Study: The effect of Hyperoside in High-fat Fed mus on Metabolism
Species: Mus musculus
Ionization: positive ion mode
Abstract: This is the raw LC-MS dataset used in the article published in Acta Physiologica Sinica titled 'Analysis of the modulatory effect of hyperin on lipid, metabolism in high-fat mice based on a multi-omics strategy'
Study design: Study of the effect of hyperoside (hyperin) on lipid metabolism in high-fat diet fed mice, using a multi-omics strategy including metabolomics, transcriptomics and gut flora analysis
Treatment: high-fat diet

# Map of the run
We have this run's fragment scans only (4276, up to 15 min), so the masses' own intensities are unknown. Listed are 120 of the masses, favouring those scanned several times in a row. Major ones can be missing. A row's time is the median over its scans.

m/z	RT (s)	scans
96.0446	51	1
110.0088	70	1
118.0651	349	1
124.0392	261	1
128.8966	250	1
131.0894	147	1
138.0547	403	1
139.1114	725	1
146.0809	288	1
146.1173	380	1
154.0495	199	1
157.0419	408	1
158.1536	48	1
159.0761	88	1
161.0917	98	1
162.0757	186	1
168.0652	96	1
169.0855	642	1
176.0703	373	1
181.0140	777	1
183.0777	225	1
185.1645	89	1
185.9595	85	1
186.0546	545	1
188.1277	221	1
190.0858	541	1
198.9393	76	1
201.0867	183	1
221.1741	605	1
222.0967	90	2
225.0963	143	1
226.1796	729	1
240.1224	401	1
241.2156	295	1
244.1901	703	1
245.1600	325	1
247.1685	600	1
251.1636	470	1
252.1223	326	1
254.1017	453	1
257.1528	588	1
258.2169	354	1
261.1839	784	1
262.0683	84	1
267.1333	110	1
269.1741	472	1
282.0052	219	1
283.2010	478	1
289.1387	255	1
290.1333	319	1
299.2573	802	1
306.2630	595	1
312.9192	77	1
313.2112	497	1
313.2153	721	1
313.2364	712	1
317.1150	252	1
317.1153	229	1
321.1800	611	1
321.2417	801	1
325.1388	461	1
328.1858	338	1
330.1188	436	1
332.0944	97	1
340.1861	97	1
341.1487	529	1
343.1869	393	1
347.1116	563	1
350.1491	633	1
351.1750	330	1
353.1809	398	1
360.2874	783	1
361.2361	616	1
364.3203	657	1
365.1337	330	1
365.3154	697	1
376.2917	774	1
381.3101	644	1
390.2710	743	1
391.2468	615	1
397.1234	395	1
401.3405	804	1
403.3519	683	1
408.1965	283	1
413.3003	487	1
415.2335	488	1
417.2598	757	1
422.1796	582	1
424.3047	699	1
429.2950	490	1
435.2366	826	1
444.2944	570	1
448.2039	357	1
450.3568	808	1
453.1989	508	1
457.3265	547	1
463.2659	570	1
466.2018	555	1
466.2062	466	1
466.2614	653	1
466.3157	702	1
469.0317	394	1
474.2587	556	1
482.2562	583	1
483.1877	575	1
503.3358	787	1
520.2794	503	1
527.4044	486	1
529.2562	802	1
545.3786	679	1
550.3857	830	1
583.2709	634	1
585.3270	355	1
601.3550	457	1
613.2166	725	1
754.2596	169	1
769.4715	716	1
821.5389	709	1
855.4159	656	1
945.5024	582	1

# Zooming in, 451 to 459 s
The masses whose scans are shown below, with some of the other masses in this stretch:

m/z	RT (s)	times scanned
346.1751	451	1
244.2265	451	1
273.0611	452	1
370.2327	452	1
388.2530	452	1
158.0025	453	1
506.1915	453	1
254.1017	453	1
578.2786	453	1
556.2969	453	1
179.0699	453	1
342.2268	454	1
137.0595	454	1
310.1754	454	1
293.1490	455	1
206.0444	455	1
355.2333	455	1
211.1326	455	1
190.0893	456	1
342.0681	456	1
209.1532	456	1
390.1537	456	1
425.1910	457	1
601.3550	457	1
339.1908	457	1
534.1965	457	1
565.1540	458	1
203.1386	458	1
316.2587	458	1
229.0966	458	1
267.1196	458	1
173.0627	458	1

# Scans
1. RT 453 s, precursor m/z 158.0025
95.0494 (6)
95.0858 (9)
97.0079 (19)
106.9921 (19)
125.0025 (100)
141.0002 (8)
Unknown.

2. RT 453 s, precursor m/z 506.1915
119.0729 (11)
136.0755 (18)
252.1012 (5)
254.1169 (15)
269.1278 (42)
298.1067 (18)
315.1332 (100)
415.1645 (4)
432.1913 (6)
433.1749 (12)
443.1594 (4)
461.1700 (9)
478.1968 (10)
Likely formula C27H27N3O7 ([M+H]+, ion C27H28N3O7+). Confidence 0.98. Class: Carboxylic acids and derivatives.
Fragment ions:
m/z 119.0729 C8H9N+•
m/z 136.0755 C8H10NO+
m/z 252.1012 C16H14NO2+
m/z 254.1169 C16H16NO2+
m/z 269.1278 C16H17N2O2+
m/z 298.1067 C17H16NO4+
m/z 315.1332 C17H19N2O4+ loss of C10H9NO3
m/z 415.1645 C25H23N2O4+ loss of C2H5NO3
m/z 432.1913 C25H26N3O4+ loss of C2H2O3
m/z 433.1749 C25H25N2O5+ loss of C2H3NO2
m/z 443.1594 C26H23N2O5+ loss of CH5NO2
m/z 461.1700 C26H25N2O6+ loss of CH3NO
m/z 478.1968 C26H28N3O6+ loss of CO
Ranked candidates for C27H27N3O7 [M+H]+:
0.14 NC1Cc2ccc(O)c(c2)Oc2ccc(cc2)CC(C(=O)O)NC(=O)C(Cc2ccc(O)cc2)NC1=O (in silico)
0.03 NC1Cc2ccc(cc2)Oc2cc(ccc2O)CC(C(=O)O)N=C(O)C(Cc2ccc(O)cc2)N=C1O (in silico)
0.83 something else

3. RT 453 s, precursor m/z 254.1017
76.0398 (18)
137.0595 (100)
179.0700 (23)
Likely formula C12H15NO5 ([M+H]+, ion C12H16NO5+). Confidence 0.98. Class: Carboxylic acids and derivatives.
Fragment ions:
m/z 76.0398 C2H6NO2+ loss of C10H10O3
m/z 137.0595 C8H9O2+ loss of C4H7NO3
m/z 179.0700 C10H11O3+ loss of C2H5NO2
Ranked candidates for C12H15NO5 [M+H]+:
0.15 2-[3-(4-hydroxy-3-methoxyphenyl)propanoylamino]acetic acid, COc1cc(CCC(=O)NCC(=O)O)ccc1O (in silico)
0.85 something else

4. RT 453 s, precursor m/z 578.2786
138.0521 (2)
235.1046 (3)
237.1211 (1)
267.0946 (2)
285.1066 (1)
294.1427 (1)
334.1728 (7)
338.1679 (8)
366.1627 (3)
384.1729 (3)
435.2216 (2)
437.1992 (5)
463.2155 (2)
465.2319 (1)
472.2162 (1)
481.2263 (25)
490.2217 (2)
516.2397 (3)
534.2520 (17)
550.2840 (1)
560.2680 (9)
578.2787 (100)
Likely formula C25H41N5O9 ([M+Na]+, ion C25H41N5NaO9+). Confidence 0.92. Class: Polypeptides.
Fragment ions:
m/z 138.0521 C5H9NNaO2+
m/z 237.1211 C10H18N2NaO3+
m/z 267.0946 C10H16N2NaO5+
m/z 294.1427 C12H21N3NaO4+
m/z 384.1729 C12H26N5O9+ loss of C13H15Na
m/z 435.2216 C19H32N4NaO6+ loss of C6H9NO3
m/z 463.2155 C20H32N4NaO7+ loss of C5H9NO2
m/z 465.2319 C20H34N4NaO7+ loss of C5H7NO2
m/z 472.2162 C21H31N5NaO6+ loss of C4H10O3
m/z 481.2263 C20H34N4NaO8+ loss of C5H7NO
m/z 534.2520 C23H37N5NaO8+ loss of C2H4O
m/z 550.2840 C24H41N5NaO8+ loss of CO
m/z 560.2680 C25H39N5NaO8+ loss of H2O
m/z 578.2787 precursor

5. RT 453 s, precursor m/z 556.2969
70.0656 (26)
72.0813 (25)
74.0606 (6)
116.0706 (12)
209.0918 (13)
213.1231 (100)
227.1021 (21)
Appears at about the same time as scan 4, and together they fit one molecule, C25H41N5O9, as [M+Na]+ there and [M+H]+ here. So this ion is probably C25H42N5O9+.
Fragment ions:
m/z 70.0656 C4H8N+
m/z 72.0813 C4H10N+
m/z 74.0606 C3H8NO+
m/z 116.0706 C5H10NO2+
m/z 209.0918 C10H13N2O3+
m/z 213.1231 C10H17N2O3+
m/z 227.1021 C10H15N2O4+
Ranked candidates for C25H41N5O9 [M+H]+:
0.20 CC(=O)NC(C(=O)NC(C(=O)NC(C(=O)N1CCCC1C(=O)N1CCCC1C(=O)O)C(C)C)C(C)O)C(C)O (in silico)
0.80 something else

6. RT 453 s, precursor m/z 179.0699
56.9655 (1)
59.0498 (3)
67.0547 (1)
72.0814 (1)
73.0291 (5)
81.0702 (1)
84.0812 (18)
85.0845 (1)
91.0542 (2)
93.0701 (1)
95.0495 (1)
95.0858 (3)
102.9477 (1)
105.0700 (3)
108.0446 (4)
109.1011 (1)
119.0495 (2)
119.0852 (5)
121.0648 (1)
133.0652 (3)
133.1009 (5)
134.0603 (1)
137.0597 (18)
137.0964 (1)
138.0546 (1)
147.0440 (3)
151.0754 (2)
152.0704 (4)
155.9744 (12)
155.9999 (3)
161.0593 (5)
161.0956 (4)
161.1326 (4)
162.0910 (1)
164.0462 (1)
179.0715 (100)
Mass differences fit H2O to 161.0593, CH4O to 147.0440, C2H2O to 137.0597, C2H2O3 to 105.0700. Low-mass fragments fit 151.0754 C9H11O2+, 138.0546 C7H8NO2+, 137.0597 C8H9O2+, 121.0648 C8H9O+, 119.0852 C9H11+, 108.0446 C6H6NO+, 105.0700 C8H9+, 95.0858 C7H11+, 95.0495 C6H7O+, 93.0701 C7H9+, 91.0542 C7H7+, 81.0702 C6H9+.

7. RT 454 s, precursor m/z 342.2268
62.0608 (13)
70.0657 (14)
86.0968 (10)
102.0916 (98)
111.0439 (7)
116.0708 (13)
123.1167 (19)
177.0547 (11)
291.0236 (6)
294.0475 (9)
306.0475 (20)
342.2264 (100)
Likely formula C18H31NO5 ([M+H]+, ion C18H32NO5+). Confidence 0.79.
Fragment ions:
m/z 62.0608 C2H8NO+
m/z 70.0657 C4H8N+
m/z 86.0968 C5H12N+
m/z 102.0916 C5H12NO+
m/z 111.0439 C6H7O2+
m/z 116.0708 C5H10NO2+
m/z 123.1167 C9H15+
m/z 177.0547 C10H9O3+
m/z 342.2264 precursor
Ranked candidates for C18H31NO5 [M+H]+:
0.14 CC=C(OC1CC(C)(C)N(CCOC(C)=O)C(C)(C)C1)C(=O)OC
0.14 COC(=O)C=C(C)OC1CC(C)(C)N(CCOC(C)=O)C(C)(C)C1
0.72 something else

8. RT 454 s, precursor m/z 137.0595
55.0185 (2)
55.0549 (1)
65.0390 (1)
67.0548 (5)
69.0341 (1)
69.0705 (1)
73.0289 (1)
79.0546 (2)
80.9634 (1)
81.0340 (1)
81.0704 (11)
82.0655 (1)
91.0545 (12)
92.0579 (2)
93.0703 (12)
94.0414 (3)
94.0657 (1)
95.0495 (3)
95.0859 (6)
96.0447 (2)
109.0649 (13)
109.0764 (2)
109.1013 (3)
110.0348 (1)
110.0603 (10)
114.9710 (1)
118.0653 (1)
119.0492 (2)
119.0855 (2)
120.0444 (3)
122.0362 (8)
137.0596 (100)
Likely formula C8H8O2 ([M+H]+, ion C8H9O2+). Confidence 0.79.
Fragment ions:
m/z 55.0185 C3H3O+ loss of C5H6O
m/z 55.0549 C4H7+ loss of C4H2O2
m/z 65.0390 C5H5+ loss of C3H4O2
m/z 67.0548 C5H7+ loss of C3H2O2
m/z 69.0341 C4H5O+ loss of C4H4O
m/z 73.0289 C3H5O2+ loss of C5H4
m/z 79.0546 C6H7+ loss of C2H2O2
m/z 81.0340 C5H5O+ loss of C3H4O
m/z 81.0704 C6H9+ loss of C2O2
m/z 91.0545 C7H7+ loss of CH2O2
m/z 93.0703 C7H9+ loss of CO2
m/z 94.0414 C6H6O+•
m/z 95.0495 C6H7O+ loss of C2H2O
m/z 109.0649 C7H9O+ loss of CO
m/z 119.0492 C8H7O+ loss of H2O
m/z 122.0362 C7H6O2+•
m/z 137.0596 precursor

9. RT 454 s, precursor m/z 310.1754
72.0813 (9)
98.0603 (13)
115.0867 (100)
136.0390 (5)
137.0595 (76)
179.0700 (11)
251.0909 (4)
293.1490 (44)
Likely formula C15H23N3O4 ([M+H]+, ion C15H24N3O4+). Confidence 0.79.
Fragment ions:
m/z 72.0813 C4H10N+
m/z 98.0603 C5H8NO+
m/z 115.0867 C5H11N2O+ loss of C10H13NO3
m/z 136.0390 C7H6NO2+ loss of C8H18N2O2
m/z 137.0595 C8H9O2+ loss of C7H15N3O2
m/z 179.0700 C10H11O3+ loss of C5H13N3O
m/z 293.1490 C15H21N2O4+ loss of NH3
Ranked candidates for C15H23N3O4 [M+H]+:
0.12 COc1cc(CCC(=O)NCCCCNC(N)=O)ccc1O (in silico)
0.88 something else

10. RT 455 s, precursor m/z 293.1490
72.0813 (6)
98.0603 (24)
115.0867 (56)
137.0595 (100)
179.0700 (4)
Appears at about the same time as scan 9, and together they fit one molecule, C15H23N3O4, as [M+H]+ there and [M+H-NH3]+ here. So this ion is probably C15H21N2O4+.
Fragment ions:
m/z 72.0813 C4H10N+
m/z 98.0603 C5H8NO+ loss of C10H13NO3
m/z 115.0867 C5H11N2O+ loss of C10H10O3
m/z 137.0595 C8H9O2+ loss of C7H12N2O2
m/z 179.0700 C10H11O3+ loss of C5H10N2O

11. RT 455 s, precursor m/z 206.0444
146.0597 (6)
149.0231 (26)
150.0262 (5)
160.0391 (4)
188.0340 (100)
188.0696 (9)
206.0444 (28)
Likely formula C10H7NO4 ([M+H]+, ion C10H8NO4+). Confidence 0.83.
Fragment ions:
m/z 149.0231 C8H5O3+ loss of C2H3NO
m/z 160.0391 C9H6NO2+ loss of CH2O2
m/z 188.0340 C10H6NO3+ loss of H2O
m/z 206.0444 precursor

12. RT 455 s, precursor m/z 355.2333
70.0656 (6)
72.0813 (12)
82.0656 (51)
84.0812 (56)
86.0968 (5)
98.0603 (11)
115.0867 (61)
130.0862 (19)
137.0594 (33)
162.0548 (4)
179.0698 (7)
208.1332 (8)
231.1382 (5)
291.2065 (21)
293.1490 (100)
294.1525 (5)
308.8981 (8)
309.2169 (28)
Low-mass fragments fit 130.0862 C6H12NO2+, 115.0867 C5H11N2O+, 98.0603 C5H8NO+, 84.0812 C5H10N+, 82.0656 C5H8N+. Commonly read as 84.0812 (lysine or pipecolate immonium), though other structures fit. Tentative formulas, best first: C17H31N4O4+ 0.40.

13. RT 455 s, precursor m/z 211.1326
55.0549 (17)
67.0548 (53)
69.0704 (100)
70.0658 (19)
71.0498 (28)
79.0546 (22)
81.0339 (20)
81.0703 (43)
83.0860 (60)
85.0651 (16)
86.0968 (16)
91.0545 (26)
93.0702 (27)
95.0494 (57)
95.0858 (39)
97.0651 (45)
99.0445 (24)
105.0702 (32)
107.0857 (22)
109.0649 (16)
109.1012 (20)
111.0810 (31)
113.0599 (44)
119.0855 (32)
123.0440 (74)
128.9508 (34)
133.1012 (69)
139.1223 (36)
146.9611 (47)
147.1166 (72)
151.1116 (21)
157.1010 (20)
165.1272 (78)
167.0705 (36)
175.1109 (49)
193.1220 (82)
Mass differences fit H2O to 193.1220, 2 H2O to 175.1109, CH2O2 to 165.1272, CH2O2 + H2O to 147.1166. Low-mass fragments fit 167.0705 C9H11O3+, 165.1272 C11H17O+, 151.1116 C10H15O+, 147.1166 C11H15+, 133.1012 C10H13+, 123.0440 C7H7O2+, 119.0855 C9H11+, 113.0599 C6H9O2+, 109.1012 C8H13+, 109.0649 C7H9O+, 107.0857 C8H11+, 105.0702 C8H9+, 99.0445 C5H7O2+, 97.0651 C6H9O+, 95.0858 C7H11+, 95.0494 C6H7O+, 93.0702 C7H9+, 91.0545 C7H7+, 86.0968 C5H12N+, 85.0651 C5H9O+, 83.0860 C6H11+, 81.0703 C6H9+, 81.0339 C5H5O+, 79.0546 C6H7+. Commonly read as 91.0545 (benzyl or tropylium), 86.0968 (leucine or isoleucine immonium), though other structures fit.

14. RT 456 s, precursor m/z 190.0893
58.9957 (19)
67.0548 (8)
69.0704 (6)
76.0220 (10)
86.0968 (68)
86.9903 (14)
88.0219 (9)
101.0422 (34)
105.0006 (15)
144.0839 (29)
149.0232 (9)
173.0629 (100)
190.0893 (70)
[M+H]+ of C8H15NO2S; best candidate, uncertain: 2-(2-methylpropyl)-1,3-thiazolidine-4-carboxylic acid, CC(C)CC1NC(C(=O)O)CS1. Confidence 0.67.
Fragment ions:
m/z 58.9957 C2H3S+ loss of C6H13NO2
m/z 67.0548 C5H7+ loss of C3H9NO2S
m/z 69.0704 C5H9+ loss of C3H7NO2S
m/z 76.0220 C2H6NS+ loss of C6H10O2
m/z 86.0968 C5H12N+ loss of C3H4O2S
m/z 86.9903 C3H3OS+ loss of C5H13NO
m/z 88.0219 C3H6NS+ loss of C5H10O2
m/z 101.0422 C5H9S+ loss of C3H7NO2
m/z 105.0006 C3H5O2S+ loss of C5H11N
m/z 144.0839 C7H14NS+ loss of CH2O2
m/z 173.0629 C8H13O2S+ loss of NH3
m/z 190.0893 precursor
Ranked candidates for C8H15NO2S [M+H]+:
0.67 2-(2-methylpropyl)-1,3-thiazolidine-4-carboxylic acid, CC(C)CC1NC(C(=O)O)CS1
0.05 2-butan-2-yl-1,3-thiazolidine-4-carboxylic acid, CCC(C)C1NC(C(=O)O)CS1
0.28 something else

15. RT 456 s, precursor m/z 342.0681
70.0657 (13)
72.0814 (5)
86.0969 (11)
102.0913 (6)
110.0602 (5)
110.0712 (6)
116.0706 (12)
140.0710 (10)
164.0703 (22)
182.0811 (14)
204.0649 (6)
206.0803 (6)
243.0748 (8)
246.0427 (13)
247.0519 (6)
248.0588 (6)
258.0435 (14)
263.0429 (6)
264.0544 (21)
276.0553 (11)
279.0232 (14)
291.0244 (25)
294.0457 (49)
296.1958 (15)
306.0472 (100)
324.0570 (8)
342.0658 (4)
Mass differences fit 2 H2O to 306.0472. Low-mass fragments fit 140.0710 C7H10NO2+, 116.0706 C5H10NO2+, 110.0712 C5H8N3+, 110.0602 C6H8NO+, 102.0913 C5H12NO+, 86.0969 C5H12N+.

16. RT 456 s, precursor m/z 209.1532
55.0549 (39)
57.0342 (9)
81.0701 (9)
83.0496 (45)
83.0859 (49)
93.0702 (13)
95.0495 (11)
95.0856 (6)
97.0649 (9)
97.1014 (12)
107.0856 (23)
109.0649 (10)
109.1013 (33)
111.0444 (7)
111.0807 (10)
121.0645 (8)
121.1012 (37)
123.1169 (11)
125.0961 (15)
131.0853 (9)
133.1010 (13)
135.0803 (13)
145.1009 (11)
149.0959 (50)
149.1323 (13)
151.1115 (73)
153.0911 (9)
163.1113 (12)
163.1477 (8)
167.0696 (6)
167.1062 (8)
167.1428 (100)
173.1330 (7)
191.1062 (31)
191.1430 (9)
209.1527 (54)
Composition C13H21O2+; not identified further. Confidence 1.00.
Fragment ions:
m/z 55.0549 C4H7+ loss of C9H14O2
m/z 57.0342 C3H5O+ loss of C10H16O
m/z 81.0701 C6H9+ loss of C7H12O2
m/z 83.0496 C5H7O+ loss of C8H14O
m/z 83.0859 C6H11+ loss of C7H10O2
m/z 93.0702 C7H9+ loss of C6H12O2
m/z 95.0495 C6H7O+ loss of C7H14O
m/z 95.0856 C7H11+ loss of C6H10O2
m/z 97.0649 C6H9O+ loss of C7H12O
m/z 97.1014 C7H13+ loss of C6H8O2
m/z 107.0856 C8H11+ loss of C5H10O2
m/z 109.0649 C7H9O+ loss of C6H12O
m/z 109.1013 C8H13+ loss of C5H8O2
m/z 111.0444 C6H7O2+ loss of C7H14
m/z 111.0807 C7H11O+ loss of C6H10O
m/z 121.0645 C8H9O+ loss of C5H12O
m/z 121.1012 C9H13+ loss of C4H8O2
m/z 123.1169 C9H15+ loss of C4H6O2
m/z 125.0961 C8H13O+ loss of C5H8O
m/z 131.0853 C10H11+
m/z 133.1010 C10H13+ loss of C3H8O2
m/z 135.0803 C9H11O+ loss of C4H10O
m/z 145.1009 C11H13+
m/z 149.0959 C10H13O+ loss of C3H8O
m/z 149.1323 C11H17+ loss of C2H4O2
m/z 151.1115 C10H15O+ loss of C3H6O
m/z 153.0911 C9H13O2+ loss of C4H8
m/z 163.1113 C11H15O+ loss of C2H6O
m/z 163.1477 C12H19+ loss of CH2O2
m/z 167.1062 C10H15O2+ loss of C3H6
m/z 167.1428 C11H19O+ loss of C2H2O
m/z 173.1330 C13H17+ loss of 2 H2O
m/z 191.1430 C13H19O+ loss of H2O
m/z 209.1527 precursor

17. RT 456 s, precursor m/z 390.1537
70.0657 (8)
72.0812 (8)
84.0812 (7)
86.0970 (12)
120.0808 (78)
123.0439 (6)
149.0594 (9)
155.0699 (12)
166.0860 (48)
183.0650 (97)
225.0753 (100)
Likely formula C20H23NO7 ([M+H]+, ion C20H24NO7+). Confidence 0.97. Class: Carboxylic acids and derivatives.
Fragment ions:
m/z 70.0657 C4H8N+
m/z 72.0812 C4H10N+
m/z 84.0812 C5H10N+
m/z 86.0970 C5H12N+
m/z 120.0808 C8H10N+
m/z 123.0439 C7H7O2+
m/z 149.0594 C9H9O2+
m/z 155.0699 C8H11O3+
m/z 166.0860 C9H12NO2+
m/z 183.0650 C9H11O4+
m/z 225.0753 C11H13O5+ loss of C9H11NO2

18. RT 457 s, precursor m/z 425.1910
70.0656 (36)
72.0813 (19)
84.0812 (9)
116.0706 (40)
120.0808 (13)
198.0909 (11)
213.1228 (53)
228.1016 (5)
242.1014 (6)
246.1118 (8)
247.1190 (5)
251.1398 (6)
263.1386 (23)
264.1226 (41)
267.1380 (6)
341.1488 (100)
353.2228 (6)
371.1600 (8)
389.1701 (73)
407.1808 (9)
Likely formula C20H28N2O8 ([M+H]+, ion C20H29N2O8+). Confidence 0.92.
Fragment ions:
m/z 70.0656 C4H8N+
m/z 72.0813 C4H10N+
m/z 84.0812 C5H10N+
m/z 116.0706 C5H10NO2+
m/z 120.0808 C8H10N+
m/z 198.0909 C13H12NO+
m/z 213.1228 C10H17N2O3+
m/z 228.1016 C14H14NO2+ loss of C6H15NO6
m/z 242.1014 C11H16NO5+ loss of C9H13NO3
m/z 246.1118 C14H16NO3+ loss of C6H13NO5
m/z 251.1398 C13H19N2O3+ loss of C7H10O5
m/z 263.1386 C14H19N2O3+ loss of C6H10O5
m/z 264.1226 C14H18NO4+ loss of C6H11NO4
m/z 267.1380 C18H19O2+
m/z 341.1488 C19H21N2O4+
m/z 371.1600 C20H23N2O5+ loss of 3 H2O
m/z 389.1701 C20H25N2O6+ loss of 2 H2O
m/z 407.1808 C20H27N2O7+ loss of H2O
Ranked candidates for C20H28N2O8 [M+H]+:
0.13 O=C(CNC(Cc1ccccc1)C(=O)N1CCCC1C(=O)O)C(O)C(O)C(O)CO (in silico)
0.04 O=C(O)C1CCCN1C(=O)C(Cc1ccccc1)NCC1(O)OC(CO)C(O)C1O (in silico)
0.83 something else

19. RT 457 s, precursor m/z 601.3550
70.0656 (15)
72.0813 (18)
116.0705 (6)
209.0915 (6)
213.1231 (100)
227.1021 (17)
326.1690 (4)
Ion formula probably C27H49N6O9+. Confidence 0.88.
Fragment ions:
m/z 70.0656 C4H8N+
m/z 72.0813 C4H10N+
m/z 116.0705 C5H10NO2+
m/z 209.0915 C10H13N2O3+
m/z 213.1231 C10H17N2O3+
m/z 227.1021 C10H15N2O4+

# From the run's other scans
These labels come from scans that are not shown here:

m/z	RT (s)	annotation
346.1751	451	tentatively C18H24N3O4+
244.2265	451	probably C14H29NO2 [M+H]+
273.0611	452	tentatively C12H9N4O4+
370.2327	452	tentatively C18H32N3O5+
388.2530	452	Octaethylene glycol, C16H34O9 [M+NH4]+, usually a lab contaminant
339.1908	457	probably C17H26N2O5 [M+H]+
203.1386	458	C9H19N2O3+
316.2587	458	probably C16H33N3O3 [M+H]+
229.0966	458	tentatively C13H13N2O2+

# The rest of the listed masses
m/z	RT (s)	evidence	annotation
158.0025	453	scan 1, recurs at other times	unassigned (perhaps background, or a peak's tail)
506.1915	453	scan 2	probably C27H27N3O7 [M+H]+
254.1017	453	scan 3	probably C12H15NO5 [M+H]+
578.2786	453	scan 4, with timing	probably [M+Na]+ of the molecule that gives 556.2969 (C25H41N5O9)
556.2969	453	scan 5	probably C25H41N5O9 [M+H]+
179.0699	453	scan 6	unassigned
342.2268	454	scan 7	probably C18H31NO5 [M+H]+
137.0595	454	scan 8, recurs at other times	probably C8H8O2 [M+H]+ (perhaps background, or a peak's tail)
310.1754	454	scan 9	probably C15H23N3O4 [M+H]+
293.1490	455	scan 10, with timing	probably [M+H-NH3]+ of the molecule that gives 310.1754 (C15H23N3O4)
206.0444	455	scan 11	probably C10H7NO4 [M+H]+
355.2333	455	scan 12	unassigned
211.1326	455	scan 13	unassigned
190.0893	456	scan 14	tentatively 2-(2-methylpropyl)-1,3-thiazolidine-4-carboxylic acid, C8H15NO2S [M+H]+
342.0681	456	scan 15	unassigned
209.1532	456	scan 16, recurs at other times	C13H21O2+ (perhaps background, or a peak's tail)
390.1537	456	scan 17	probably C20H23NO7 [M+H]+
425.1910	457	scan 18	probably C20H28N2O8 [M+H]+
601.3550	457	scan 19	tentatively C27H49N6O9+
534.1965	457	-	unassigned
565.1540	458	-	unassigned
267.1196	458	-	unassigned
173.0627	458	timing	probably [M+H-NH3]+ of the molecule that gives 190.0893 (C8H15NO2S)

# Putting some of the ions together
- At 453 s, 2 masses probably come from one molecule, C25H41N5O9: 556.2969 [M+H]+ and 578.2786 [M+Na]+.
- At 454 s, 2 masses probably come from one molecule, C15H23N3O4: 310.1754 [M+H]+ and 293.1490 [M+H-NH3]+.
- At 456 s, 2 masses probably come from one molecule, tentatively 2-(2-methylpropyl)-1,3-thiazolidine-4-carboxylic acid (C8H15NO2S): 190.0893 [M+H]+ and 173.0627 [M+H-NH3]+.